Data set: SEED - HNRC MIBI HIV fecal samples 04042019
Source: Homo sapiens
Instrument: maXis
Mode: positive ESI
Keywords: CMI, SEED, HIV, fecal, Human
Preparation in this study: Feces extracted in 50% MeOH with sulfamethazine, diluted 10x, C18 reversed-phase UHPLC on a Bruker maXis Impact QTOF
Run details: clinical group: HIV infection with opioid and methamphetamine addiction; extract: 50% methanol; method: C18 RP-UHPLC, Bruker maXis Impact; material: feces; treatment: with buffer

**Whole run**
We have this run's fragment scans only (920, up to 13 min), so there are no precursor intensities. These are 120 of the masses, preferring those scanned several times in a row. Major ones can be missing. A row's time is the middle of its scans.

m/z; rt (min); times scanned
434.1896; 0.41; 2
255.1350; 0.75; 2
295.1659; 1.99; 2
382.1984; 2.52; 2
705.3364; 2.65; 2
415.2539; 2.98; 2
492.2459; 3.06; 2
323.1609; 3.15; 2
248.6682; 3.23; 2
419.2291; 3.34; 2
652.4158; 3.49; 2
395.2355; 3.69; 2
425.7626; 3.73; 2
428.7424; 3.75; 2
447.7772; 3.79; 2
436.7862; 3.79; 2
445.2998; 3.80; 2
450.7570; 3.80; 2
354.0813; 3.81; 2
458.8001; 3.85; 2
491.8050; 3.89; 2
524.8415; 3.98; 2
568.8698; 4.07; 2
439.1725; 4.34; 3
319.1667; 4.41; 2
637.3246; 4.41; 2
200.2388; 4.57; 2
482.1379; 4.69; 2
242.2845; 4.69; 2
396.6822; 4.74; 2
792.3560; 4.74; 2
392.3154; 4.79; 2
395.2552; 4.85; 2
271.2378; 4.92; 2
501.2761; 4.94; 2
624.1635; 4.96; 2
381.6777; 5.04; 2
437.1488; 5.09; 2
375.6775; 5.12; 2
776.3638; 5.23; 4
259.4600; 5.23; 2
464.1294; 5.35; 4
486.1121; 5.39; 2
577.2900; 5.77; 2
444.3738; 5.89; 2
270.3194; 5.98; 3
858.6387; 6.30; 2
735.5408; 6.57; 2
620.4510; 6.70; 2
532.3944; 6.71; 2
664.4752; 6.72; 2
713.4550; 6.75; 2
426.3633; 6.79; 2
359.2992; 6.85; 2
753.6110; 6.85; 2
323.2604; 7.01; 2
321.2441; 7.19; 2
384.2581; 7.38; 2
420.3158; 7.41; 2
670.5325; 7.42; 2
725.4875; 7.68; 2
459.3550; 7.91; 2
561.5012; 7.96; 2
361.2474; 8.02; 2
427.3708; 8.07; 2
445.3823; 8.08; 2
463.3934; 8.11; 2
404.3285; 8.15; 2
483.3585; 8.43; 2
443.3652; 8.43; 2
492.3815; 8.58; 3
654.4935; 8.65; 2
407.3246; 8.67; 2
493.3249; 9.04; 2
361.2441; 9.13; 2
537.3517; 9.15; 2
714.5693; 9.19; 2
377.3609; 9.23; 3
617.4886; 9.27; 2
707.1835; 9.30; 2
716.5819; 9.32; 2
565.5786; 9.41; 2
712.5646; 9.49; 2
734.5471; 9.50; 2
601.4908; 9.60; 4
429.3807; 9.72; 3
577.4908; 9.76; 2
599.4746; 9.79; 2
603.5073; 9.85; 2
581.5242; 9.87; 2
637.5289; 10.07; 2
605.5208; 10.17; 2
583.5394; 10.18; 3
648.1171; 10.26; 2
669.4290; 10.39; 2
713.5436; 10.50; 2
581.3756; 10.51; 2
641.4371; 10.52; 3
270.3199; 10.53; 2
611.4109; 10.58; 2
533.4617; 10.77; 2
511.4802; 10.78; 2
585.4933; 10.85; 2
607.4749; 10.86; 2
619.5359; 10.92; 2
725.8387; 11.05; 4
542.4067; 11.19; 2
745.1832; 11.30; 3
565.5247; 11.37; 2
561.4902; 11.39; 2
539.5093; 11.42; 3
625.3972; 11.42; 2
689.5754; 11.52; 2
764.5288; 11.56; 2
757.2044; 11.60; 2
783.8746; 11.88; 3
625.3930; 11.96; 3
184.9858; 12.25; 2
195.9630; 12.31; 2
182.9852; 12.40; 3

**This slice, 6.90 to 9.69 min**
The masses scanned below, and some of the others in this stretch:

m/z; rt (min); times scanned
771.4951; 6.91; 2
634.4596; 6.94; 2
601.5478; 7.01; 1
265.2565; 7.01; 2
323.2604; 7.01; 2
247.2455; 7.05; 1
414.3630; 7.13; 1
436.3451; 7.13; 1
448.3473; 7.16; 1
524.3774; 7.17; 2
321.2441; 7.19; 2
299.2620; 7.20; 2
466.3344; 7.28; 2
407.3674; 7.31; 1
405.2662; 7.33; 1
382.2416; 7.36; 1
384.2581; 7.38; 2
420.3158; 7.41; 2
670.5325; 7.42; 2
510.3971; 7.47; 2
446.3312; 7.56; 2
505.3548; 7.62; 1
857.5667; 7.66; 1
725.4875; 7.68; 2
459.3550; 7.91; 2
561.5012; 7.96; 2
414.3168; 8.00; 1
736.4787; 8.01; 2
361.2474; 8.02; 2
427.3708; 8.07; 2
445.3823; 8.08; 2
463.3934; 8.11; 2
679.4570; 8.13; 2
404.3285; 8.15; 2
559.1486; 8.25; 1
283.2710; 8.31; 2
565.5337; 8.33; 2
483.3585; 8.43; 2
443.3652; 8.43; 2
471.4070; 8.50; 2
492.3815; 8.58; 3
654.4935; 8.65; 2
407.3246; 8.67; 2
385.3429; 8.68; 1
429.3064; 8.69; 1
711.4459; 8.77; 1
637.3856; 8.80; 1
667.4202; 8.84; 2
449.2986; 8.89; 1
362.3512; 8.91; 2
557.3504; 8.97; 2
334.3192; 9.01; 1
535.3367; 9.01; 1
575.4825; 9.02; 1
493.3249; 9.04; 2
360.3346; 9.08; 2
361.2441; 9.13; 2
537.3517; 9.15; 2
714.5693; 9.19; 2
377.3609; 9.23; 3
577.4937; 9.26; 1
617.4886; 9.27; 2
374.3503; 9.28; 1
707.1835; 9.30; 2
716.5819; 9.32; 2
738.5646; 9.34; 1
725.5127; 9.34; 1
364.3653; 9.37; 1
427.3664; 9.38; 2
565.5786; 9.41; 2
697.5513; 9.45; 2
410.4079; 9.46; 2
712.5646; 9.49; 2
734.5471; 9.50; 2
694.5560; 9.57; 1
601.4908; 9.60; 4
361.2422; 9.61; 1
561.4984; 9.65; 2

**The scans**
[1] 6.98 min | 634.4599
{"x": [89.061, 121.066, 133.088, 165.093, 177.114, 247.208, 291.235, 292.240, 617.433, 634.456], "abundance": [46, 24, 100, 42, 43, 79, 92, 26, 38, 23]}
Losses from the precursor: NH3 to 617.433. Small ions: 121.066 C8H9O+, 89.061 C4H9O2+. Commonly read as 89.061 (polyethylene glycol unit), though other structures fit. Formula: undetermined. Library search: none.

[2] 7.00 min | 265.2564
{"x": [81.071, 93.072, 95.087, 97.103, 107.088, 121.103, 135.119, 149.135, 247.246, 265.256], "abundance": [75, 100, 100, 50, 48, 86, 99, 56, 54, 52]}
Losses from the precursor: H2O to 247.246. Formula: undetermined. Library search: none.

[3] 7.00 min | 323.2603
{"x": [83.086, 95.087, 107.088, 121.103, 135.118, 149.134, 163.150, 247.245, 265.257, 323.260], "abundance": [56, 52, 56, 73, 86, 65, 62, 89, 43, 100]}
Ion formula probably C20H35O3+. A better scan would help confirm this.

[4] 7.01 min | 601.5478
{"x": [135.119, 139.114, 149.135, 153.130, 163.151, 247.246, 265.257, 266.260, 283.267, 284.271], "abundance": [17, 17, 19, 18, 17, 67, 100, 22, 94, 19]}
Formula: undetermined. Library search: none.

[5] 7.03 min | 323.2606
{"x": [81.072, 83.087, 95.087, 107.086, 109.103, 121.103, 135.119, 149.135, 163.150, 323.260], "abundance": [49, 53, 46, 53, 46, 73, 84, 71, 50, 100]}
Composition C20H35O3+; not identified further. A better scan would help confirm this. Much of the strong signal is not assigned to this ion.

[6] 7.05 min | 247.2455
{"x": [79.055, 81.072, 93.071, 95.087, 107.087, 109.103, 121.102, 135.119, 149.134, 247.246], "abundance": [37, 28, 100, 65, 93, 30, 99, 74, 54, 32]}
Small ions: 109.103 C8H13+. Formula: undetermined. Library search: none.

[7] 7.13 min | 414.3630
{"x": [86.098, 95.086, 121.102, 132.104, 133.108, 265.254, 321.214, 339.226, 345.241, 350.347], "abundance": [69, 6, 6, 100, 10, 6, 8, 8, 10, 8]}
Small ions: 132.104 C6H14NO2+, 121.102 C9H13+, 95.086 C7H11+. Formula: undetermined. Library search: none.

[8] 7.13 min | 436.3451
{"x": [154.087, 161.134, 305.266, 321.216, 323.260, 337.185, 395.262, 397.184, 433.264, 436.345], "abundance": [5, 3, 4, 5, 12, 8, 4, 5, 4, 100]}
Small ions: 161.134 C12H17+. Formula: undetermined. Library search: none.

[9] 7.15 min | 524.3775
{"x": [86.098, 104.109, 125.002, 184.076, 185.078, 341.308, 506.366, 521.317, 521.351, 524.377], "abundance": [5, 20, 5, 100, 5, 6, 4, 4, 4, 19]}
Composition C26H55NO7P+; not identified further.
Peak assignments:
- 524.377 precursor
- 506.366 C26H53NO6P+ (H2O lost)
- 184.076 C12H10NO+
- 86.098 C5H12N+

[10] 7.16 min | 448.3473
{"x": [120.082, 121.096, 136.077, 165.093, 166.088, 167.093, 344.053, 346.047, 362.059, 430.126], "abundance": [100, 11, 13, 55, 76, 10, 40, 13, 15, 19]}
Small ions: 136.077 C8H10NO+, 120.082 C8H10N+. Commonly read as 120.082 (phenylalanine immonium), though other structures fit. Formula: undetermined. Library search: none.

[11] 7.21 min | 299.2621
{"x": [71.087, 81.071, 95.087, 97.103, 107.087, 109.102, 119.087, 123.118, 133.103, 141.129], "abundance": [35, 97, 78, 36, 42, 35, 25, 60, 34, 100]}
Small ions: 95.087 C7H11+, 81.071 C6H9+. Formula: undetermined. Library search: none.

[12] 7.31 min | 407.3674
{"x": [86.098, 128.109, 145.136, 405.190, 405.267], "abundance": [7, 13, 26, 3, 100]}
Ion formula probably C25H47N2O2+. A better scan would help confirm this. Much of the strong signal is not assigned to this ion.

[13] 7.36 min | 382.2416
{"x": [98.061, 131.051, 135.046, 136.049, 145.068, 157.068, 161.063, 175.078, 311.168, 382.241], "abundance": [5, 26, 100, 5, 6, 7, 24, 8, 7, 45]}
Composition C24H32NO3+; not identified further.
Peak assignments:
- 382.241 precursor
- 135.046 C8H7O2+
- 131.051 C9H7O+
- 98.061 C5H8NO+

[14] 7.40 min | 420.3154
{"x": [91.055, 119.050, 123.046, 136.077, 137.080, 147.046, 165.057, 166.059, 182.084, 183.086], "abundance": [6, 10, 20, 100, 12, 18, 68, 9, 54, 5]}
Likely Tyr-C16:0, CCCCCCCCCCCCCCCC(=O)NC(Cc1ccc(O)cc1)C(=O)O or a close isomer (C25H41NO4, [M+H]+).
Peak assignments:
- 136.077 C8H10NO+
- 123.046 C7H7O2+
- 119.050 C8H7O+
- 91.055 C7H7+

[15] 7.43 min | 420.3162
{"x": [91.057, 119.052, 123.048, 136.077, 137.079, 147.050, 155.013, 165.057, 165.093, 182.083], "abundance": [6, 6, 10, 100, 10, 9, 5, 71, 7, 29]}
Small ions: 136.077 C8H10NO+. Commonly read as 136.077 (tyrosine immonium), though other structures fit. Candidate ion formulas, none certain: C22H46NO4S+ 0.16. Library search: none.

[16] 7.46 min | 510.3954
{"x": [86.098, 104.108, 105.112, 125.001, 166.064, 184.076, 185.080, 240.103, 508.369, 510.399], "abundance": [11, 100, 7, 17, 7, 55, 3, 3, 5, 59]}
Lipid LPC O-18:0 (C26H56NO6P, [M+H]+), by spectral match.
Peak assignments:
- 510.399 precursor
- 125.001 C2H6O4P+
- 104.108 C5H14NO+

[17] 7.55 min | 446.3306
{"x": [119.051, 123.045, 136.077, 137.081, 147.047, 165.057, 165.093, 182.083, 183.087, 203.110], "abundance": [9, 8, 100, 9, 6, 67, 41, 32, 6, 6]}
Ion formula probably C27H44NO4+. A better scan would help confirm this.
Peak assignments:
- 182.083 C9H12NO3+
- 136.077 C8H10NO+
- 123.045 C7H7O2+
- 119.051 C8H7O+

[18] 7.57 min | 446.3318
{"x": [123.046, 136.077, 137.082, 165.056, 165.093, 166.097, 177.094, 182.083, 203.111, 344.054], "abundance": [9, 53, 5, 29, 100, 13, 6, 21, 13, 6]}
Small ions: 136.077 C8H10NO+, 123.046 C7H7O2+. Commonly read as 136.077 (tyrosine immonium), though other structures fit. Formula: undetermined. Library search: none.

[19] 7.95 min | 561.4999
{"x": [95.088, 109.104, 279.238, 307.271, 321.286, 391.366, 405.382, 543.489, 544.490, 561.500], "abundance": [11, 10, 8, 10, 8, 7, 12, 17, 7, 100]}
Losses from the precursor: H2O to 543.489. Formula: undetermined. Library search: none.

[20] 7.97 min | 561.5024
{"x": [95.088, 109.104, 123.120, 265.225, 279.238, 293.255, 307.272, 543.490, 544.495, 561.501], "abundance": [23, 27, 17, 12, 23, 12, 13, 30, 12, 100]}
Losses from the precursor: H2O to 543.490. Formula: undetermined. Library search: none.

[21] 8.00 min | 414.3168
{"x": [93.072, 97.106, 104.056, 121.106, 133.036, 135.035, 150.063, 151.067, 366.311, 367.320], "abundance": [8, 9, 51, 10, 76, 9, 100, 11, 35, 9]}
Formula: undetermined. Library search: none.

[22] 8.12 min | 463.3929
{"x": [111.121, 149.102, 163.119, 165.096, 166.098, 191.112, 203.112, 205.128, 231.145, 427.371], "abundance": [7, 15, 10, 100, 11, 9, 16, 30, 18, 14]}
Losses from the precursor: 2 H2O to 427.371. Formula: undetermined. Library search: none.

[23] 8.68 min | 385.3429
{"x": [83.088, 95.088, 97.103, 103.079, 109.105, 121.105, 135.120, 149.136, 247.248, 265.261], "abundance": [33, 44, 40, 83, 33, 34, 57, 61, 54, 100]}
Formula: undetermined. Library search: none.

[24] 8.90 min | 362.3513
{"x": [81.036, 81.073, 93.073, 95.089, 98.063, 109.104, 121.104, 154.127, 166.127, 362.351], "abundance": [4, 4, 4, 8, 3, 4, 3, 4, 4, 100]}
Formula: undetermined. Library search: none.

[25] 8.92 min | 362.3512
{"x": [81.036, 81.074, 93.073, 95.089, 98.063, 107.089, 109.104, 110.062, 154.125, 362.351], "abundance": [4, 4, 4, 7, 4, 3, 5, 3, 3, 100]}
Formula: undetermined. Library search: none.

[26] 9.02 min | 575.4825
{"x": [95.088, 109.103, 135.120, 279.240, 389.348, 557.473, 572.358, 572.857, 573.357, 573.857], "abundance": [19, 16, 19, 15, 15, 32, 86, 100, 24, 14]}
Losses from the precursor: H2O to 557.473. Small ions: 109.103 C8H13+. Formula: undetermined. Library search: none.

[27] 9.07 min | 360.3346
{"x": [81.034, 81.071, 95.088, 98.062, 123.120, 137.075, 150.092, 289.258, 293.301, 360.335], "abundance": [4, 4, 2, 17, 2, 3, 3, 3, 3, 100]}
Small ions: 81.071 C6H9+, 81.034 C5H5O+. Formula: undetermined. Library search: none.

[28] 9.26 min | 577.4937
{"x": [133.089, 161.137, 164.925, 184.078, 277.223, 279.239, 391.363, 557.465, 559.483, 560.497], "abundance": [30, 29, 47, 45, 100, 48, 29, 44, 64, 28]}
Losses from the precursor: H2O to 559.483. Formula: undetermined. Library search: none.

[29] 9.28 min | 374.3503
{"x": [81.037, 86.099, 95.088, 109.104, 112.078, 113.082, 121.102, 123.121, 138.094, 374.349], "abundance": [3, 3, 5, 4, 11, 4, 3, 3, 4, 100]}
Small ions: 121.102 C9H13+. Formula: undetermined. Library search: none.

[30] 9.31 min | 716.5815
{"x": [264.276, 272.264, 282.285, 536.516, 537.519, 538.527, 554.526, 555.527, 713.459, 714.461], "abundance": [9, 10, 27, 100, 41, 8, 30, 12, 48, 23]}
Losses from the precursor: C6H10O5 to 554.526, C6H12O6 to 536.516. Formula: undetermined. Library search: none.

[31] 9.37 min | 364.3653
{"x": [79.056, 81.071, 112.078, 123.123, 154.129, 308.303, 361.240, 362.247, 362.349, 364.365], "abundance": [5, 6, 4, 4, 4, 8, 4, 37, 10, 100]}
Losses from the precursor: C4H8 to 308.303. Small ions: 81.071 C6H9+, 79.056 C6H7+. Formula: undetermined. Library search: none.

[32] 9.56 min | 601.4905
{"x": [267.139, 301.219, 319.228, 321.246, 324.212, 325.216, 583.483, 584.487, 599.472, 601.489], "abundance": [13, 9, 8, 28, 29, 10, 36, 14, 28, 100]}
Losses from the precursor: H2O to 583.483. Candidate ion formulas, none certain: C32H65N4O6+ 0.10. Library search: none.

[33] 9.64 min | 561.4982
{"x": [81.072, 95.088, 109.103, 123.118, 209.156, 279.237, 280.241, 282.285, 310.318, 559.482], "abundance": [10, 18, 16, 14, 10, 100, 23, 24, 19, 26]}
Small ions: 123.118 C9H15+. Formula: undetermined. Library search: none.

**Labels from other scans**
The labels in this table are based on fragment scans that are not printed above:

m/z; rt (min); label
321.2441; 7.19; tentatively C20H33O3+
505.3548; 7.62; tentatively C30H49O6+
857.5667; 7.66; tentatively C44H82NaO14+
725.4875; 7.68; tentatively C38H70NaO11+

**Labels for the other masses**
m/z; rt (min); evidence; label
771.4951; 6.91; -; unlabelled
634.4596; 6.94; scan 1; unlabelled
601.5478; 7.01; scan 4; unlabelled
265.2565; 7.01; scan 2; unlabelled
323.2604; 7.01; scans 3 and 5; tentatively C20H35O3+
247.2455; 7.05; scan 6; unlabelled
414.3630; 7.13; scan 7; unlabelled
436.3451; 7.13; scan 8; unlabelled
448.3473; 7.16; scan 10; unlabelled
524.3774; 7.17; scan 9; C26H55NO7P+
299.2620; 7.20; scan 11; unlabelled
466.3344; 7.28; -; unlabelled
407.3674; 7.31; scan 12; tentatively C25H47N2O2+ (the spectrum may be mixed)
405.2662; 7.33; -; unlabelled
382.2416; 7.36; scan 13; C24H32NO3+
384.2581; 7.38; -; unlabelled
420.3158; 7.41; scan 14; likely Tyr-C16:0 or an isomer, C25H41NO4 [M+H]+
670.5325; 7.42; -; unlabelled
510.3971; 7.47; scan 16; putatively LPC O-18:0, C26H56NO6P [M+H]+
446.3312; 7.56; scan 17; tentatively C27H44NO4+
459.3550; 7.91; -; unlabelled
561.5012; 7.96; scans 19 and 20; unlabelled
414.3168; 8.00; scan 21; unlabelled
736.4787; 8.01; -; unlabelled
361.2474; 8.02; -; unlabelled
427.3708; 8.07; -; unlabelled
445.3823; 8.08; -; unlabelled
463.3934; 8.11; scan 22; unlabelled
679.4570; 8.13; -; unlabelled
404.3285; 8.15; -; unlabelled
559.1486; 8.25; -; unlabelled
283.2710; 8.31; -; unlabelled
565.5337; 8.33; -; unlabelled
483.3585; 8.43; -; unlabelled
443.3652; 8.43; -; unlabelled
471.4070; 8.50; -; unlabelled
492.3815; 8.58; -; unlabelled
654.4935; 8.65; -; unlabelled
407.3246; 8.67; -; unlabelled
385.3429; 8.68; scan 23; unlabelled
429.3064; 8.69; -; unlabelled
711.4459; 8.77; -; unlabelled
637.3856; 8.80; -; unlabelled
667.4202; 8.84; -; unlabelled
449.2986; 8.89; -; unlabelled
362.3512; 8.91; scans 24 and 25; unlabelled
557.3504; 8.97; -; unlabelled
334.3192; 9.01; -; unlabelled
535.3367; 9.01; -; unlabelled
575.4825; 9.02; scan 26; unlabelled
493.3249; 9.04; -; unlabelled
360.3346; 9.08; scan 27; unlabelled
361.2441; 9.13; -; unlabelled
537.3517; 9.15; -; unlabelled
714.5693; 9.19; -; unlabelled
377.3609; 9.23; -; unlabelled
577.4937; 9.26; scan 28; unlabelled
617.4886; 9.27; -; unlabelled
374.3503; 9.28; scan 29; unlabelled
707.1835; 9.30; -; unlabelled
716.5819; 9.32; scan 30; unlabelled
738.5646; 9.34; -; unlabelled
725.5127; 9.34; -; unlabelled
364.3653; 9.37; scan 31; unlabelled
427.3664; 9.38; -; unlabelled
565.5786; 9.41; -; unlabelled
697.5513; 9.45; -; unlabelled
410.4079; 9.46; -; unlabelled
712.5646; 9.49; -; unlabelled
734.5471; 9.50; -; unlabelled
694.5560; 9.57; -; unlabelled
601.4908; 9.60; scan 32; unlabelled
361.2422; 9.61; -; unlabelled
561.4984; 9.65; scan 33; unlabelled